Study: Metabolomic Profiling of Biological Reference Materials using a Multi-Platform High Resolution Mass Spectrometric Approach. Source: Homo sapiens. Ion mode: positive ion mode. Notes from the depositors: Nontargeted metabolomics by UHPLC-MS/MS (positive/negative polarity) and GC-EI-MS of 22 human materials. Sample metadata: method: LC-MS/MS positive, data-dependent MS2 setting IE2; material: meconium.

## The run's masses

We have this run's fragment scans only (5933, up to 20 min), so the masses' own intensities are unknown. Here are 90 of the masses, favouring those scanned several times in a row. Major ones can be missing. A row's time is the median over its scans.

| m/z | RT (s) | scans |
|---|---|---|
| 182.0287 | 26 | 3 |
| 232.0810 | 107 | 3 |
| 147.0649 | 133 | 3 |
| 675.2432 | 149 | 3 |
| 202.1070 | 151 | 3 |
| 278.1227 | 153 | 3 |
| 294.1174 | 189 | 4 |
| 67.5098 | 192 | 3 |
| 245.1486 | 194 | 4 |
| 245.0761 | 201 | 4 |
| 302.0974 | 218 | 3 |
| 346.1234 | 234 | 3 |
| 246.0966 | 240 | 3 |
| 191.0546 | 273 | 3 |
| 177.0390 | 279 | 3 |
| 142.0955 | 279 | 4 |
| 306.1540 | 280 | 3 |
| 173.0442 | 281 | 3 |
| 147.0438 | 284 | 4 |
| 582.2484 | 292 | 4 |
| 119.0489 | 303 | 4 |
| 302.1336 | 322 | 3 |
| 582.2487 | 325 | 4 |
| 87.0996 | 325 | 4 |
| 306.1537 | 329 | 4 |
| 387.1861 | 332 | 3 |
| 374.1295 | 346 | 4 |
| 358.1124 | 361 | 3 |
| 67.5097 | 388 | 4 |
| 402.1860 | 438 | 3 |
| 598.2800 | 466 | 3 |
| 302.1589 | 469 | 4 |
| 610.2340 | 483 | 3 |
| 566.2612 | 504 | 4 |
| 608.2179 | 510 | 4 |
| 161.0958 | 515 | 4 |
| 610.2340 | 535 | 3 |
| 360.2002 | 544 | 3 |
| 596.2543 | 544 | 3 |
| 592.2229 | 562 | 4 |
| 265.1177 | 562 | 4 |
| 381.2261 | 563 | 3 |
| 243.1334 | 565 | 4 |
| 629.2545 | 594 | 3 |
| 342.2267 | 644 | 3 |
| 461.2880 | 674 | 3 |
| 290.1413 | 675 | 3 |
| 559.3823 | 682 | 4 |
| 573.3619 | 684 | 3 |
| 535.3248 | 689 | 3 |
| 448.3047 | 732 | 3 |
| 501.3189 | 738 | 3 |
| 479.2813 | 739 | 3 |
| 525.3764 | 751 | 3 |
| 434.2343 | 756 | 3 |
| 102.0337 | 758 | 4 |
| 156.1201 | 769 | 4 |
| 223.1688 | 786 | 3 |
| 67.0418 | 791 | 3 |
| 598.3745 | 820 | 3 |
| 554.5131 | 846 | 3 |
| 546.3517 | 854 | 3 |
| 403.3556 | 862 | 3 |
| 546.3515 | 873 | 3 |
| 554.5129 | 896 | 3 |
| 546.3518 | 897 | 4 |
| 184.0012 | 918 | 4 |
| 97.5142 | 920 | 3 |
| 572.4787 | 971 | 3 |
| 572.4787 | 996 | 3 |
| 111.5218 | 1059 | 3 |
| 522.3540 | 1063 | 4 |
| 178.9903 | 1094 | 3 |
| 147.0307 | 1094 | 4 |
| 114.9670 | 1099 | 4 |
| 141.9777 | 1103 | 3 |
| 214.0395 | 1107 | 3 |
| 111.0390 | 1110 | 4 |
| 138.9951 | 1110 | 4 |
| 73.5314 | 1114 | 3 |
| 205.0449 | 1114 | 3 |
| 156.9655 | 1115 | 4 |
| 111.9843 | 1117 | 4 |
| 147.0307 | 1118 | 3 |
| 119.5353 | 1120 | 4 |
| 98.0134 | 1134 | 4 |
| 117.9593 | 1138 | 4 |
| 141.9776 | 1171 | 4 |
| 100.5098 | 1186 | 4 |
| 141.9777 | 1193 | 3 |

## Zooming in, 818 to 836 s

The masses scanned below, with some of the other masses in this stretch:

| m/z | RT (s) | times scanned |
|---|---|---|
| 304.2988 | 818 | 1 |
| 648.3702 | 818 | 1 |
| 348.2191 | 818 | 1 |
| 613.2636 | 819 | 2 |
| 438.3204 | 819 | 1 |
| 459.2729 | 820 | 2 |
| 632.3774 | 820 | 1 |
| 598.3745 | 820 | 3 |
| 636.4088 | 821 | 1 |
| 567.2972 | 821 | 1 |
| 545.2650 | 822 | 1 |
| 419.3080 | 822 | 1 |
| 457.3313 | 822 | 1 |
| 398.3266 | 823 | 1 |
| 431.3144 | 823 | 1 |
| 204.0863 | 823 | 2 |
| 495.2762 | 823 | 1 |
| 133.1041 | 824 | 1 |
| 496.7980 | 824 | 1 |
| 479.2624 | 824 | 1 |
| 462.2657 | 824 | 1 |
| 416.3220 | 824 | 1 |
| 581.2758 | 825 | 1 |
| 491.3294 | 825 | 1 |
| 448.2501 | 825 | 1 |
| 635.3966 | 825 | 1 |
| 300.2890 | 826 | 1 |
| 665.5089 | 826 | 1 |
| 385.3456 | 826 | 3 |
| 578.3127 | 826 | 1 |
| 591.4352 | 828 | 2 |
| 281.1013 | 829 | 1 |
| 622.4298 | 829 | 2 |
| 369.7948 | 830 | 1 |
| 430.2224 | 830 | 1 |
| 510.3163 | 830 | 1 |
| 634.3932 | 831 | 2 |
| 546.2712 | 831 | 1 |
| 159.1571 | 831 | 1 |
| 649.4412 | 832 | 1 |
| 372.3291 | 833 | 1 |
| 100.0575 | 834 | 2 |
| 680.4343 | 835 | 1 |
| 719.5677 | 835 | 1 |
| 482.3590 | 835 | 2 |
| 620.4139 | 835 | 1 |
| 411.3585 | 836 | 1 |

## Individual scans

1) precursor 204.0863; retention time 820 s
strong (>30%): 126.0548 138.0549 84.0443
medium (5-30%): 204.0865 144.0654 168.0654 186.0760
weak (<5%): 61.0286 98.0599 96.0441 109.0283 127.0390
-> The ion is C8H14NO5+.
Peak formulas, by exact mass:
  204.0865: C8H14NO5+ (precursor)
  186.0760: C8H12NO4+ (H2O lost)
  168.0654: C8H10NO3+ (2 H2O lost)
  144.0654: C6H10NO3+ (C2H4O2 lost)
  138.0549: C7H8NO2+
  126.0548: C6H8NO2+ (C2H6O3 lost)
  84.0443: C4H6NO+ (C4H8O4 lost)
  61.0286: C2H5O2+ (C6H9NO3 lost)

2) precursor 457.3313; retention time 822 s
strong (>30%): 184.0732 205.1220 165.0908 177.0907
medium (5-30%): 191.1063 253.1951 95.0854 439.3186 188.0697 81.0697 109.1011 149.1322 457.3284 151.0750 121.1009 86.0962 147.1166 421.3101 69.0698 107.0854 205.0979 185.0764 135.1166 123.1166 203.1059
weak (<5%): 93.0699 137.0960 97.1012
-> Precursor ion composition C29H45O4+; no structure assigned.
Peak formulas, by exact mass:
  457.3284: C29H45O4+ (precursor)
  439.3186: C29H43O3+ (H2O lost)
  421.3101: C29H41O2+ (2 H2O lost)
  253.1951: C19H25+
  205.1220: C13H17O2+
  203.1059: C13H15O2+
  191.1063: C12H15O2+
  177.0907: C11H13O2+
  165.0908: C10H13O2+
  151.0750: C9H11O2+
  149.1322: C11H17+
  147.1166: C11H15+
  137.0960: C9H13O+
  135.1166: C10H15+
  123.1166: C9H15+
  121.1009: C9H13+
  109.1011: C8H13+
  107.0854: C8H11+
  97.1012: C7H13+
  95.0854: C7H11+
  93.0699: C7H9+
  81.0697: C6H9+
  69.0698: C5H9+

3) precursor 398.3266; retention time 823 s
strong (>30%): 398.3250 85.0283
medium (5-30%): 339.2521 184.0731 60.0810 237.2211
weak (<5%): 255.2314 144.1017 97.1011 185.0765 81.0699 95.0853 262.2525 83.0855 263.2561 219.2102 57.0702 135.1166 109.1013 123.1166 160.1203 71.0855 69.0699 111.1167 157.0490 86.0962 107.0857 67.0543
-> CAR 16:1, C23H43NO4, [M+H]+; acylcarnitine by its class-specific fragments.
Peak formulas, by exact mass:
  398.3250: C23H44NO4+ (precursor)
  339.2521: C20H35O4+ (C3H9N lost)
  255.2314: C16H31O2+ (C7H13NO2 lost)
  237.2211: C16H29O+ (C7H15NO3 lost)
  85.0283: C4H5O2+
  60.0810: C3H10N+

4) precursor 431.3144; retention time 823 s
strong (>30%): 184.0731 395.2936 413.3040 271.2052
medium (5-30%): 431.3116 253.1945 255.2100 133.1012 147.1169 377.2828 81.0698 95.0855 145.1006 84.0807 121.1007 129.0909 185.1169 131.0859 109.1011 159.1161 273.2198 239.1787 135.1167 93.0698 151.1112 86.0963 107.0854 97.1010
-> Level 4: C27H43O4+.
Peak formulas, by exact mass:
  431.3116: C27H43O4+ (precursor)
  413.3040: C27H41O3+ (H2O lost)
  395.2936: C27H39O2+ (2 H2O lost)
  377.2828: C27H37O+ (3 H2O lost)
  271.2052: C19H27O+ (C8H16O3 lost)
  255.2100: C19H27+ (C8H16O4 lost)
  253.1945: C19H25+ (C8H18O4 lost)
  239.1787: C18H23+ (C9H20O4 lost)
  185.1169: C10H17O3+
  159.1161: C12H15+
  151.1112: C10H15O+
  147.1169: C11H15+
  145.1006: C11H13+
  135.1167: C10H15+
  133.1012: C10H13+
  131.0859: C10H11+
  129.0909: C7H13O2+
  121.1007: C9H13+
  109.1011: C8H13+
  107.0854: C8H11+
  97.1010: C7H13+
  95.0855: C7H11+
  93.0698: C7H9+
  81.0698: C6H9+

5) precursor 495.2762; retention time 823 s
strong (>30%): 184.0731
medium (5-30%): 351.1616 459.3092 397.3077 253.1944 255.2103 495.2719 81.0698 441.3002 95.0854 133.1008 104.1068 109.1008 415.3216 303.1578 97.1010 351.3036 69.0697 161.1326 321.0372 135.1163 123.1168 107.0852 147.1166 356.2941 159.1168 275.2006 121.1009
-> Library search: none. Tentative formulas, best first: C27H43O6S+ 0.52. Assuming C27H43O6S+: assigned product ions: 415.3216 C27H43O3+, 351.3036 C26H39+, 351.1616 C19H27O4S+, 303.1578 C18H23O4+, 275.2006 C18H27O2+, 255.2103 C19H27+, 253.1944 C19H25+, 161.1326 C12H17+, 159.1168 C12H15+, 147.1166 C11H15+, 135.1163 C10H15+, 133.1008 C10H13+, 123.1168 C9H15+, 121.1009 C9H13+, 109.1008 C8H13+, 107.0852 C8H11+, 97.1010 C7H13+, 95.0854 C7H11+, 81.0698 C6H9+, 69.0697 C5H9+.

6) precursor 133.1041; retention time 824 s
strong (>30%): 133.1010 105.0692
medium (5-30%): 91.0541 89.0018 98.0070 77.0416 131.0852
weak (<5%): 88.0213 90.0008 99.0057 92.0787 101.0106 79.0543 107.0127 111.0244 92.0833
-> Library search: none. No formula scored well. Precursor loses C4H8 to 77.0416.

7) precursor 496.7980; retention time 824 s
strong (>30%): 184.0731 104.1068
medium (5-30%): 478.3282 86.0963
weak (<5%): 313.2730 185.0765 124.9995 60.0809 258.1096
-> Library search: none. No formula scored well. By mass alone: 104.1068 C5H14NO+, 86.0963 C5H12N+.

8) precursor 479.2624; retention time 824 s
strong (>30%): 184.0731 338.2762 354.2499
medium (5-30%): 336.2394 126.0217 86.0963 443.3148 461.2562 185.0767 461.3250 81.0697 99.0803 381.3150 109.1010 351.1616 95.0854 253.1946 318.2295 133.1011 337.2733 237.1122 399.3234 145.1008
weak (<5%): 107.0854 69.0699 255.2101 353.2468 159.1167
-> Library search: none. No formula scored well. By mass alone: 145.1008 C11H13+, 133.1011 C10H13+, 109.1010 C8H13+, 99.0803 C6H11O+, 95.0854 C7H11+, 86.0963 C5H12N+, 81.0697 C6H9+.

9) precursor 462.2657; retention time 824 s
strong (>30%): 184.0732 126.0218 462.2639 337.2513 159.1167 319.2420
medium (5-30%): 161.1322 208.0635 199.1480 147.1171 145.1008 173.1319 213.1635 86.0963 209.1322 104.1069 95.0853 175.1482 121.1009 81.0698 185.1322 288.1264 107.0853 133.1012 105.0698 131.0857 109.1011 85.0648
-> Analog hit: taurohyocholic acid | CC(CCC(=O)NCCS(=O)(=O)O)C1CCC2C3C(O)C(O)C4CC(O)CCC4(C)C3CCC12C | [M+H-2H2O]+ | delta -18.0106 | -H2O. Ion formula C26H40NO4S+. The scaffold is a hypothesis.
Peak formulas, by exact mass:
  462.2639: C26H40NO4S+ (precursor)
  337.2513: C24H33O+ (C2H7NO3S lost)
  319.2420: C24H31+
  213.1635: C16H21+
  209.1322: C16H17+
  208.0635: C7H14NO4S+
  199.1480: C15H19+
  185.1322: C14H17+
  175.1482: C13H19+
  173.1319: C13H17+
  161.1322: C12H17+
  159.1167: C12H15+
  147.1171: C11H15+
  145.1008: C11H13+
  133.1012: C10H13+
  126.0218: C2H8NO3S+
  121.1009: C9H13+
  109.1011: C8H13+
  107.0853: C8H11+
  105.0698: C8H9+
  95.0853: C7H11+
  85.0648: C5H9O+
  81.0698: C6H9+

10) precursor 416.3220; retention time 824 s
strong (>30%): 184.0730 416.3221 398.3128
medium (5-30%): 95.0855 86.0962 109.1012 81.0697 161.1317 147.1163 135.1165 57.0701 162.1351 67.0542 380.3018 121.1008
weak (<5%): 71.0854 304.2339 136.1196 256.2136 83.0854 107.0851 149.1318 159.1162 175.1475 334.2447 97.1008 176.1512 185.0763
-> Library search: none. No formula scored well. Precursor loses H2O to 398.3128. By mass alone: 161.1317 C12H17+, 147.1163 C11H15+, 135.1165 C10H15+, 121.1008 C9H13+, 109.1012 C8H13+, 95.0855 C7H11+, 86.0962 C5H12N+, 81.0697 C6H9+, 67.0542 C5H7+, 57.0701 C4H9+.

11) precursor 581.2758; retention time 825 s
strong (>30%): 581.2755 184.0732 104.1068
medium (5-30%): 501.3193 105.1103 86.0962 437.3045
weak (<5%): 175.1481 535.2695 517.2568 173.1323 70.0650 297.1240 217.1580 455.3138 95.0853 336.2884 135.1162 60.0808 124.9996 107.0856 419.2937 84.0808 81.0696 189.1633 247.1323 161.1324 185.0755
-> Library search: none. No formula scored well. Precursor loses SO3 to 501.3193. By mass alone: 173.1323 C13H17+, 104.1068 C5H14NO+, 86.0962 C5H12N+, 70.0650 C4H8N+.

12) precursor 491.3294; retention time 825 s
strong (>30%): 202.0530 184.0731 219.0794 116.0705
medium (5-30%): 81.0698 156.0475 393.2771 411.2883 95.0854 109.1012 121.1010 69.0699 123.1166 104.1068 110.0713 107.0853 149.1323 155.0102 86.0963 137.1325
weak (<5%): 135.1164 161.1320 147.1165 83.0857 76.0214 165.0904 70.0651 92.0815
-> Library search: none. No formula scored well. By mass alone: 149.1323 C11H17+, 137.1325 C10H17+, 123.1166 C9H15+, 121.1010 C9H13+, 116.0705 C5H10NO2+, 110.0713 C5H8N3+, 109.1012 C8H13+, 107.0853 C8H11+, 104.1068 C5H14NO+, 95.0854 C7H11+, 86.0963 C5H12N+, 81.0698 C6H9+, 69.0699 C5H9+.

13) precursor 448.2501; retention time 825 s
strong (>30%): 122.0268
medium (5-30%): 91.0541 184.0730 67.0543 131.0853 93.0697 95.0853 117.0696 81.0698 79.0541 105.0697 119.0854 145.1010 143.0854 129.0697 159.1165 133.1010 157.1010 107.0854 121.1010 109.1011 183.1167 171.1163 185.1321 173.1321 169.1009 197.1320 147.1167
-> Tentative composition C25H38NO4S+.
Peak formulas, by exact mass:
  197.1320: C15H17+
  185.1321: C14H17+
  183.1167: C14H15+
  173.1321: C13H17+
  171.1163: C13H15+
  169.1009: C13H13+
  159.1165: C12H15+
  157.1010: C12H13+
  147.1167: C11H15+
  145.1010: C11H13+
  143.0854: C11H11+
  133.1010: C10H13+
  131.0853: C10H11+
  129.0697: C10H9+
  122.0268: C3H8NO2S+
  121.1010: C9H13+
  119.0854: C9H11+
  117.0696: C9H9+
  109.1011: C8H13+
  107.0854: C8H11+
  105.0697: C8H9+
  95.0853: C7H11+
  93.0697: C7H9+
  91.0541: C7H7+
  81.0698: C6H9+
  79.0541: C6H7+
  67.0543: C5H7+

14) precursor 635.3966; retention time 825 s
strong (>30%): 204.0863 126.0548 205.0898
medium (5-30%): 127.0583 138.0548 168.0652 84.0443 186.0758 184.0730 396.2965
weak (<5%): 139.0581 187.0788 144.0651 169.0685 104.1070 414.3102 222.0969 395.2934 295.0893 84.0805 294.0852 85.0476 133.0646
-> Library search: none. No formula scored well. By mass alone: 168.0652 C8H10NO3+, 138.0548 C7H8NO2+, 126.0548 C6H8NO2+, 84.0443 C4H6NO+.

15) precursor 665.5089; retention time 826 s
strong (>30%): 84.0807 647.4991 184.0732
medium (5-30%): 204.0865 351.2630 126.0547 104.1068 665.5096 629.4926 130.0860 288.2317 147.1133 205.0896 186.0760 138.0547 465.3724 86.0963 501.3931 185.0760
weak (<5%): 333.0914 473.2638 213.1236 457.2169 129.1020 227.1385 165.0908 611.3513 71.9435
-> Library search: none. No formula scored well. Precursor loses H2O to 647.4991. By mass alone: 138.0547 C7H8NO2+, 130.0860 C6H12NO2+, 126.0547 C6H8NO2+, 104.1068 C5H14NO+, 86.0963 C5H12N+, 84.0807 C5H10N+.

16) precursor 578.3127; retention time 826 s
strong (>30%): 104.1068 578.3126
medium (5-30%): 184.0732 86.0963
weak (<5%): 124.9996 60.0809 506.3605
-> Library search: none. Tentative formulas, best first: C25H49NNaO12+ 0.24. By mass alone: 104.1068 C5H14NO+, 86.0963 C5H12N+.

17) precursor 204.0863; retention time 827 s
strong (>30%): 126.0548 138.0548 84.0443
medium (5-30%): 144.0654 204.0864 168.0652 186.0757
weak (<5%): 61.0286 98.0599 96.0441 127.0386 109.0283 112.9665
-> The ion is C8H14NO5+. Likely class: Organooxygen compounds.
Peak formulas, by exact mass:
  204.0864: C8H14NO5+ (precursor)
  186.0757: C8H12NO4+ (H2O lost)
  168.0652: C8H10NO3+ (2 H2O lost)
  144.0654: C6H10NO3+ (C2H4O2 lost)
  138.0548: C7H8NO2+
  126.0548: C6H8NO2+ (C2H6O3 lost)
  84.0443: C4H6NO+ (C4H8O4 lost)
  61.0286: C2H5O2+ (C6H9NO3 lost)

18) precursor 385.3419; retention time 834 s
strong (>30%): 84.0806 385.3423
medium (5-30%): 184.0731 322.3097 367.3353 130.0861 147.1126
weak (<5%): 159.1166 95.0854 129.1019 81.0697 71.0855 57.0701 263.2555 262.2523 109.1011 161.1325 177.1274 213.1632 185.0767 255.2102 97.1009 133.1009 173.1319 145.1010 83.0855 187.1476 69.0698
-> C22H45N2O3+; most likely C22H44N2O3 as [M+H]+. No structure assigned.
Possible structures for C22H44N2O3 [M+H]+ (probability):
  18% 2-amino-6-(hexadecanoylamino)hexanoic acid, CCCCCCCCCCCCCCCC(=O)NCCCCC(N)C(=O)O
  12% Lys-C16:0, CCCCCCCCCCCCCCCC(=O)NC(CCCCN)C(=O)O
  70% other
Peak formulas, by exact mass:
  385.3423: C22H45N2O3+ (precursor)
  322.3097: C21H40NO+ (CH5NO2 lost)
  159.1166: C12H15+
  147.1126: C6H15N2O2+
  130.0861: C6H12NO2+
  84.0806: C5H10N+

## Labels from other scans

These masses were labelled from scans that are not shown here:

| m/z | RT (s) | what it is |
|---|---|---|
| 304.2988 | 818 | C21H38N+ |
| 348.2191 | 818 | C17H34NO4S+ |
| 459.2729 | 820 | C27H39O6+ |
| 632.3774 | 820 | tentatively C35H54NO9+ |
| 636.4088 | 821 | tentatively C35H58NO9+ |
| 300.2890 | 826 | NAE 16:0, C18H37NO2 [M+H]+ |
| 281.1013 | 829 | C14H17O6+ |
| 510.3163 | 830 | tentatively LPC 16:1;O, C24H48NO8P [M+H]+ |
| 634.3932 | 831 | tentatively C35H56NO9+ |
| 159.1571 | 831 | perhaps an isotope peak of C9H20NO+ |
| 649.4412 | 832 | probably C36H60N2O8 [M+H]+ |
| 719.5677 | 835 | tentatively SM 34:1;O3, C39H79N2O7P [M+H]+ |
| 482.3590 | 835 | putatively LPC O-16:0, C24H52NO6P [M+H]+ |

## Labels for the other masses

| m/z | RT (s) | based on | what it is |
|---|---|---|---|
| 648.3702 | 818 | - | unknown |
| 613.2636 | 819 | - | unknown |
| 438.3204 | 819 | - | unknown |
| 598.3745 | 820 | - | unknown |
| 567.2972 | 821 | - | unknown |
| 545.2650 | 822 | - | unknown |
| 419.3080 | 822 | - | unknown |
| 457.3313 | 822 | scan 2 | C29H45O4+ |
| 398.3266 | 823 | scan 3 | CAR 16:1, C23H43NO4 [M+H]+ |
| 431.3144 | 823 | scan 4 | C27H43O4+ |
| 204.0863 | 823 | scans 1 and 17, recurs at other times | C8H14NO5+ (perhaps background, or a peak's tail) |
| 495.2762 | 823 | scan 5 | unknown |
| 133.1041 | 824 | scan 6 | unknown |
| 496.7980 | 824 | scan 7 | unknown |
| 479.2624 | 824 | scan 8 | unknown |
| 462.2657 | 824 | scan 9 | C26H40NO4S+ |
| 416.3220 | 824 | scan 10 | unknown |
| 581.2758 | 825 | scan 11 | unknown |
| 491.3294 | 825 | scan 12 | unknown |
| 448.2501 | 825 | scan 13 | tentatively C25H38NO4S+ |
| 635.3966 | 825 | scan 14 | unknown |
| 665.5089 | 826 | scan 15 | unknown |
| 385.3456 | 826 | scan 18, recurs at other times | probably C22H44N2O3 [M+H]+ (perhaps background, or a peak's tail) |
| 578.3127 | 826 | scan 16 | unknown |
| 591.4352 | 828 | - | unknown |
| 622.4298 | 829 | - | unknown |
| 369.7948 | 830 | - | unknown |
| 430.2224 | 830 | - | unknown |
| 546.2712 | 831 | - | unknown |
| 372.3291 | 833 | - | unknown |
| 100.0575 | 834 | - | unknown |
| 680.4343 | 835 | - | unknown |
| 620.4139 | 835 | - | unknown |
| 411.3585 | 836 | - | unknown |